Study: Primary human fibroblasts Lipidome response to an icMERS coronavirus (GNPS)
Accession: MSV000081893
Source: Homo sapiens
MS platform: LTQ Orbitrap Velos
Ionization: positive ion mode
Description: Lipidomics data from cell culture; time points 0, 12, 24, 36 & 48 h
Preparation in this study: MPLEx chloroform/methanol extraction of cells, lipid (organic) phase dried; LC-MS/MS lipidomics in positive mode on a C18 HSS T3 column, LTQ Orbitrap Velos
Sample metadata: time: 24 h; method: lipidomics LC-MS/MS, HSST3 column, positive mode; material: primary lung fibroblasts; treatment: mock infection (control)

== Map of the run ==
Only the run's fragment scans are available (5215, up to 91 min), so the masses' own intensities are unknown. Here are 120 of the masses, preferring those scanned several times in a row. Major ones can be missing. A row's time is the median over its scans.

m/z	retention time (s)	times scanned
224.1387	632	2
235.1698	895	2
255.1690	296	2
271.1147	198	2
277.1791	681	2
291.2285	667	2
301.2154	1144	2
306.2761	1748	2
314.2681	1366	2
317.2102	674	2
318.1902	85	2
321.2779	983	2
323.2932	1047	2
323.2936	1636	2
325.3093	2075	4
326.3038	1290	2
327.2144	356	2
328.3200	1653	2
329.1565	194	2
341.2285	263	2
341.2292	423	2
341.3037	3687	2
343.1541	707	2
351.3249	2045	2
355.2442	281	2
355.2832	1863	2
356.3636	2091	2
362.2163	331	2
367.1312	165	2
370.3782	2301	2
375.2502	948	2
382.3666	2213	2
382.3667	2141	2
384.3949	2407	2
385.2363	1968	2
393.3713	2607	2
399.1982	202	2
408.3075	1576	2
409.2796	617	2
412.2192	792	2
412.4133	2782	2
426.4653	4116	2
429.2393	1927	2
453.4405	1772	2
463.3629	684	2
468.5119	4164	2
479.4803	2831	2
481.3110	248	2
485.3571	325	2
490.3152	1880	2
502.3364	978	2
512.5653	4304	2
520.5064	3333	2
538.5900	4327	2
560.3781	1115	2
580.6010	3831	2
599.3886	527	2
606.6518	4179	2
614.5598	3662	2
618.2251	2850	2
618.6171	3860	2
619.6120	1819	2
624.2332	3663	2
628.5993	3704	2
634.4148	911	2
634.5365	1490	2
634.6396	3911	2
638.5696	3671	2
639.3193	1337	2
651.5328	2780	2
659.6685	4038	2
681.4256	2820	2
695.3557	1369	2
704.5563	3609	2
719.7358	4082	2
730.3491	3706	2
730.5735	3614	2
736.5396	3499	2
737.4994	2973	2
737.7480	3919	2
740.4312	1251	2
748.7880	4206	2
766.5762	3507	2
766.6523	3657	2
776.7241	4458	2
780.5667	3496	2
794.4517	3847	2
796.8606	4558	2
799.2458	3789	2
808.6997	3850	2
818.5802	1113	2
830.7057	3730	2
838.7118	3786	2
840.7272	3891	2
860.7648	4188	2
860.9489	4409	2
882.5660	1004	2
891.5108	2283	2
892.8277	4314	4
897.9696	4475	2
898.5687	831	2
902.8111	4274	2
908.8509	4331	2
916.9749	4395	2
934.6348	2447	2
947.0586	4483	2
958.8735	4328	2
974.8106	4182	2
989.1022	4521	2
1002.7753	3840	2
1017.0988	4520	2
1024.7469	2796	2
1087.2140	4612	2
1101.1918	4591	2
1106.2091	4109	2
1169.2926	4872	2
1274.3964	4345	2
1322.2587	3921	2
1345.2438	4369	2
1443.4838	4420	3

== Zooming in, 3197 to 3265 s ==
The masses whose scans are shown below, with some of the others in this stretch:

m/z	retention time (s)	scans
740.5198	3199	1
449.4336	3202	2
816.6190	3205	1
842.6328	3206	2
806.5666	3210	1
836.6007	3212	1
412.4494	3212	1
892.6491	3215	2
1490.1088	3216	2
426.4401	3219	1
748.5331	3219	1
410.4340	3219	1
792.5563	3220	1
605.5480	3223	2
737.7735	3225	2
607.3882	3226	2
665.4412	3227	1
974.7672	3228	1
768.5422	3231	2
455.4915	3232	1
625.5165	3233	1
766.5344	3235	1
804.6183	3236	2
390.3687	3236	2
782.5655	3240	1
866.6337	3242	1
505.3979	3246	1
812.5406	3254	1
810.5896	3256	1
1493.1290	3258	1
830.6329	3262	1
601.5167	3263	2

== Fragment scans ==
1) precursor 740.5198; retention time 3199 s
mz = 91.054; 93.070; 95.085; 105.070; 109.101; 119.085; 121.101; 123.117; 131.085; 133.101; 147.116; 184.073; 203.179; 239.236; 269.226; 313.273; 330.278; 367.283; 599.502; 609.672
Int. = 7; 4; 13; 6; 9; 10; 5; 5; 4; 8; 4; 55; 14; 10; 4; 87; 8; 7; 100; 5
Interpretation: The ion is C41H75NO8P+. Estimated probability 1.00.
Annotated peaks:
  91.054 = C7H7+
  93.070 = C7H9+
  95.085 = C7H11+
  105.070 = C8H9+
  109.101 = C8H13+
  119.085 = C9H11+
  121.101 = C9H13+
  123.117 = C9H15+
  131.085 = C10H11+
  133.101 = C10H13+
  147.116 = C11H15+
  184.073 = C5H15NO4P+
  203.179 = C15H23+
  239.236 = C16H31O+
  269.226 = C20H29+
  313.273 = C19H37O3+
  330.278 = C22H36NO+
  367.283 = C22H39O4+
  599.502 = C39H67O4+ (C2H8NO4P lost)

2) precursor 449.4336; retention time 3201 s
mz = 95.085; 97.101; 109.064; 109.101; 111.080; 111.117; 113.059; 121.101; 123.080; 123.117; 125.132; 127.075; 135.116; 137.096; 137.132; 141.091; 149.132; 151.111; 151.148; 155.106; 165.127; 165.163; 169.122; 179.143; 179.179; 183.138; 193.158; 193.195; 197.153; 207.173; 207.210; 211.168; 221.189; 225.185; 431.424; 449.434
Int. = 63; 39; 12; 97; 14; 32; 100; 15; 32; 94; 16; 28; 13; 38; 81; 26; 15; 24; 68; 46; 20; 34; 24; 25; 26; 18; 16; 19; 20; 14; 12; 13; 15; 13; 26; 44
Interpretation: Level 4: C30H57O2+.
Annotated peaks:
  95.085 = C7H11+
  97.101 = C7H13+
  109.064 = C7H9O+
  109.101 = C8H13+
  111.080 = C7H11O+
  111.117 = C8H15+
  113.059 = C6H9O2+
  121.101 = C9H13+
  123.080 = C8H11O+
  123.117 = C9H15+
  125.132 = C9H17+
  127.075 = C7H11O2+
  135.116 = C10H15+
  137.096 = C9H13O+
  137.132 = C10H17+
  141.091 = C8H13O2+
  149.132 = C11H17+
  151.111 = C10H15O+
  151.148 = C11H19+
  155.106 = C9H15O2+
  165.127 = C11H17O+
  165.163 = C12H21+
  169.122 = C10H17O2+
  179.143 = C12H19O+
  179.179 = C13H23+
  183.138 = C11H19O2+
  193.158 = C13H21O+
  193.195 = C14H25+
  197.153 = C12H21O2+
  207.173 = C14H23O+
  207.210 = C15H27+
  211.168 = C13H23O2+
  221.189 = C15H25O+
  225.185 = C14H25O2+
  431.424 = C30H55O+ (H2O lost)
  449.434 = precursor

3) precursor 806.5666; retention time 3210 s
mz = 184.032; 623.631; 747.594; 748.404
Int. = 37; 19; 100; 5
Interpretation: Best ion formula, uncertain: C46H81NO8P+. A better scan would help confirm this.

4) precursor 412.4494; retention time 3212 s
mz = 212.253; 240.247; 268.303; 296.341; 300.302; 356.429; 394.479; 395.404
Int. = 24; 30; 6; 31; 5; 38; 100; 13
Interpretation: Best ion formula, uncertain: C27H58NO+. A better scan would help confirm this.

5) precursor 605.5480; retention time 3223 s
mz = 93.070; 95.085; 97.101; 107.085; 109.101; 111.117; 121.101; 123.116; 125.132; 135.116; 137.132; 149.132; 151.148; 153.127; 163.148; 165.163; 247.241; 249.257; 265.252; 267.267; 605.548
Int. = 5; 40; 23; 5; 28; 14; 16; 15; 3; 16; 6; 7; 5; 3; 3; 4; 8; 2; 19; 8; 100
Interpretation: The ion is C39H73O4+. Estimated probability 0.96.
Annotated peaks:
  93.070 = C7H9+
  95.085 = C7H11+
  97.101 = C7H13+
  107.085 = C8H11+
  109.101 = C8H13+
  111.117 = C8H15+
  121.101 = C9H13+
  123.116 = C9H15+
  125.132 = C9H17+
  135.116 = C10H15+
  137.132 = C10H17+
  149.132 = C11H17+
  151.148 = C11H19+
  153.127 = C10H17O+
  163.148 = C12H19+
  165.163 = C12H21+
  247.241 = C18H31+
  249.257 = C18H33+
  265.252 = C18H33O+
  267.267 = C18H35O+
  605.548 = precursor

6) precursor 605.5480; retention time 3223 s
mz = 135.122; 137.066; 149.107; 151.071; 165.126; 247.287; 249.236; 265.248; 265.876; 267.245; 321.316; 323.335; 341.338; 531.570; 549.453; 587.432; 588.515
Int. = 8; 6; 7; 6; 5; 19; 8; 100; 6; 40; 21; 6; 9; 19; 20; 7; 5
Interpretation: Best ion formula, uncertain: C39H73O4+.

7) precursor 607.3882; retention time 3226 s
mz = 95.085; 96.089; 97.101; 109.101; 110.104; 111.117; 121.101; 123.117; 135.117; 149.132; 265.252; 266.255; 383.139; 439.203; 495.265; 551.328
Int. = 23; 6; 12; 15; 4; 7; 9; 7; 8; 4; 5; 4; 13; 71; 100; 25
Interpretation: C38H56O4P+; most likely C38H55O4P as [M+H]+. No structure assigned. Estimated probability 0.80.
Annotated peaks:
  95.085 = C7H11+
  97.101 = C7H13+
  109.101 = C8H13+
  111.117 = C8H15+
  121.101 = C9H13+
  123.117 = C9H15+
  135.117 = C10H15+
  149.132 = C11H17+
  265.252 = C18H33O+
  383.139 = C22H24O4P+
  439.203 = C26H32O4P+ (C12H24 lost)
  495.265 = C30H40O4P+ (C8H16 lost)
  551.328 = C34H48O4P+ (C4H8 lost)
Possible structures for C38H55O4P [M+H]+ (probability):
  CC(C)(C)c1ccc(OP(=O)(Oc2ccc(C(C)(C)C)cc2C(C)(C)C)Oc2ccc(C(C)(C)C)cc2C(C)(C)C)cc1 (in silico), p=15%
  (2-tert-butylphenyl) bis(2,4-ditert-butylphenyl) phosphate, CC(C)(C)c1ccc(OP(=O)(Oc2ccccc2C(C)(C)C)Oc2ccc(C(C)(C)C)cc2C(C)(C)C)c(C(C)(C)C)c1, p=6%
  something else, p=79%

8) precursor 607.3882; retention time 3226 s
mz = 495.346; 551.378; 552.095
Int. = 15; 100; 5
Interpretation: Best ion formula, uncertain: C38H56O4P+. A better scan would help confirm this. Some main peaks are unassigned, so the spectrum may be mixed.

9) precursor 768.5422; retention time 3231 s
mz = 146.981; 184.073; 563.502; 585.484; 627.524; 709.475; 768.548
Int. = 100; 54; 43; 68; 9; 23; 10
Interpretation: Best ion formula, uncertain: C43H77NO8P+. The selected precursor is its M+2 isotope peak. Estimated probability 0.73.

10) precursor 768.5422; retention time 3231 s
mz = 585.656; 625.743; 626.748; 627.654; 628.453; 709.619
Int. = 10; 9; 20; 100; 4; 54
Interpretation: The ion is C43H77NO8P+. The selected precursor is its M+2 isotope peak.

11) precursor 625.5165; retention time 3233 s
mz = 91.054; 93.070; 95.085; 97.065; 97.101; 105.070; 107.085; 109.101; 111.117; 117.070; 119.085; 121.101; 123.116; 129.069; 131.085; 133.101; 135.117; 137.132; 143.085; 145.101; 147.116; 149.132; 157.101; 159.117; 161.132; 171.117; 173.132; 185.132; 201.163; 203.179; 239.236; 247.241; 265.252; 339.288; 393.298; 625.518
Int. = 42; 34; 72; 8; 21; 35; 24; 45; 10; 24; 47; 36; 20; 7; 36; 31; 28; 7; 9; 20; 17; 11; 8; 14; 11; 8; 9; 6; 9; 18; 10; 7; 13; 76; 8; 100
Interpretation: The ion is C41H69O4+. Estimated probability 0.98. Likely class: Glycerolipids.
Annotated peaks:
  91.054 = C7H7+
  93.070 = C7H9+
  95.085 = C7H11+
  97.065 = C6H9O+
  97.101 = C7H13+
  105.070 = C8H9+
  107.085 = C8H11+
  109.101 = C8H13+
  111.117 = C8H15+
  117.070 = C9H9+
  119.085 = C9H11+
  121.101 = C9H13+
  123.116 = C9H15+
  129.069 = C10H9+
  131.085 = C10H11+
  133.101 = C10H13+
  135.117 = C10H15+
  137.132 = C10H17+
  143.085 = C11H11+
  145.101 = C11H13+
  147.116 = C11H15+
  149.132 = C11H17+
  157.101 = C12H13+
  159.117 = C12H15+
  161.132 = C12H17+
  171.117 = C13H15+
  173.132 = C13H17+
  185.132 = C14H17+
  201.163 = C15H21+
  203.179 = C15H23+
  239.236 = C16H31O+
  247.241 = C18H31+
  265.252 = C18H33O+
  339.288 = C21H39O3+
  393.298 = C24H41O4+
  625.518 = precursor

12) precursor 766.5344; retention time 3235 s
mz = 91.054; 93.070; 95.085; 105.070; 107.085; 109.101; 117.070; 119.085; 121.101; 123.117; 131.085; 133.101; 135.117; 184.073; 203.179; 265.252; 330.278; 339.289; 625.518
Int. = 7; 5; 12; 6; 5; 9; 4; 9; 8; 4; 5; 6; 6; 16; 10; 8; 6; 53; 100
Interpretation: The ion is C43H77NO8P+. Estimated probability 1.00. Likely class: Glycerophospholipids.
Annotated peaks:
  91.054 = C7H7+
  93.070 = C7H9+
  95.085 = C7H11+
  105.070 = C8H9+
  107.085 = C8H11+
  109.101 = C8H13+
  117.070 = C9H9+
  119.085 = C9H11+
  121.101 = C9H13+
  123.117 = C9H15+
  131.085 = C10H11+
  133.101 = C10H13+
  135.117 = C10H15+
  184.073 = C5H15NO4P+
  203.179 = C15H23+
  265.252 = C18H33O+
  330.278 = C22H36NO+
  339.289 = C21H39O3+
  625.518 = C41H69O4+ (C2H8NO4P lost)

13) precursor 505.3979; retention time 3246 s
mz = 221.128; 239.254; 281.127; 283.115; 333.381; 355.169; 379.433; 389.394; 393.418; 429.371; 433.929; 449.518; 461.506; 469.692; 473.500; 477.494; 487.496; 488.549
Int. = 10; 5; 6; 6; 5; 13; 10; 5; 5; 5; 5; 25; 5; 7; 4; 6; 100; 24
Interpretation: Best ion formula, uncertain: C30H53N2O4+. A better scan would help confirm this. Some main peaks are unassigned, so the spectrum may be mixed.

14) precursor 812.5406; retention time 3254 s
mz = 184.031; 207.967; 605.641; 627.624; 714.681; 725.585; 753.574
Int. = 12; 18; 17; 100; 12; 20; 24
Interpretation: Best ion formula, uncertain: C44H79NO10P+. Some main peaks are unassigned, so the spectrum may be mixed.

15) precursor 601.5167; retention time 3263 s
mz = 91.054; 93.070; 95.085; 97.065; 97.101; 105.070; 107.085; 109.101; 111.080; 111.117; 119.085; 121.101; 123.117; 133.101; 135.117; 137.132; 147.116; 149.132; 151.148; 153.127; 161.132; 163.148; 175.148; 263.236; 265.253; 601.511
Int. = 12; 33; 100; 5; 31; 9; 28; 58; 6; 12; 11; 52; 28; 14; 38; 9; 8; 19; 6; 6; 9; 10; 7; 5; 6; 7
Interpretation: C39H69O4+; most likely C39H70O5 as [M+H-H2O]+. No structure assigned. Estimated probability 0.83.
Annotated peaks:
  91.054 = C7H7+
  93.070 = C7H9+
  95.085 = C7H11+
  97.065 = C6H9O+
  97.101 = C7H13+
  105.070 = C8H9+
  107.085 = C8H11+
  109.101 = C8H13+
  111.080 = C7H11O+
  111.117 = C8H15+
  119.085 = C9H11+
  121.101 = C9H13+
  123.117 = C9H15+
  133.101 = C10H13+
  135.117 = C10H15+
  137.132 = C10H17+
  147.116 = C11H15+
  149.132 = C11H17+
  151.148 = C11H19+
  153.127 = C10H17O+
  161.132 = C12H17+
  163.148 = C12H19+
  175.148 = C13H19+
  263.236 = C18H31O+
  265.253 = C18H33O+
  601.511 = precursor

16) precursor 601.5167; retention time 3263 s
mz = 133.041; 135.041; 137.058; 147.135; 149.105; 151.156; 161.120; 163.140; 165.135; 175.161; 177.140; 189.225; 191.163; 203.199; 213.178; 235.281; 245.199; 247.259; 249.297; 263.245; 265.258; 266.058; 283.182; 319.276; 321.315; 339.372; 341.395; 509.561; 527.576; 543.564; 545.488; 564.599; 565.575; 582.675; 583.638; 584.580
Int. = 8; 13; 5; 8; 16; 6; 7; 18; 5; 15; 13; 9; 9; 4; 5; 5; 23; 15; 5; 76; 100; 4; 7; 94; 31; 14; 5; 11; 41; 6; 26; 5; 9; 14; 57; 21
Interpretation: Best ion formula, uncertain: C39H69O4+. A better scan would help confirm this. Some main peaks are unassigned, so the spectrum may be mixed.

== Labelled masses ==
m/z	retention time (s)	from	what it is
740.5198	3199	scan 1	C41H75NO8P+
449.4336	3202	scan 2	C30H57O2+
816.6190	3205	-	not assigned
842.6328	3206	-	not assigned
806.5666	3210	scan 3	tentatively C46H81NO8P+
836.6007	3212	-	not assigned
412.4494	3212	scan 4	tentatively C27H58NO+
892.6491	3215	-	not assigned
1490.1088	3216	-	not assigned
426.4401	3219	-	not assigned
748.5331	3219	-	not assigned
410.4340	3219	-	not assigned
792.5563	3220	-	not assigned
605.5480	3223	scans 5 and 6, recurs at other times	C39H73O4+ (perhaps background, or a peak's tail)
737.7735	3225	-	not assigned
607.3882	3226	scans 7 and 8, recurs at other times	probably C38H55O4P [M+H]+ (perhaps background, or a peak's tail)
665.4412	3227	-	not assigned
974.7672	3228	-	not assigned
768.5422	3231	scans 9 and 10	perhaps an isotope peak of C43H77NO8P+
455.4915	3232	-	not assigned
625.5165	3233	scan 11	C41H69O4+
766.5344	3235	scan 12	C43H77NO8P+
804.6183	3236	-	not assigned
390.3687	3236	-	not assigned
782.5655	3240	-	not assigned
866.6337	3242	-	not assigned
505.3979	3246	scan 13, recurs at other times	tentatively C30H53N2O4+ (the spectrum may be mixed) (perhaps background, or a peak's tail)
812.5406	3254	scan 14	tentatively C44H79NO10P+ (the spectrum may be mixed)
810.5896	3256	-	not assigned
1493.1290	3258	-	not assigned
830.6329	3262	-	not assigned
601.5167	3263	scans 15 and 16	probably C39H70O5 [M+H-H2O]+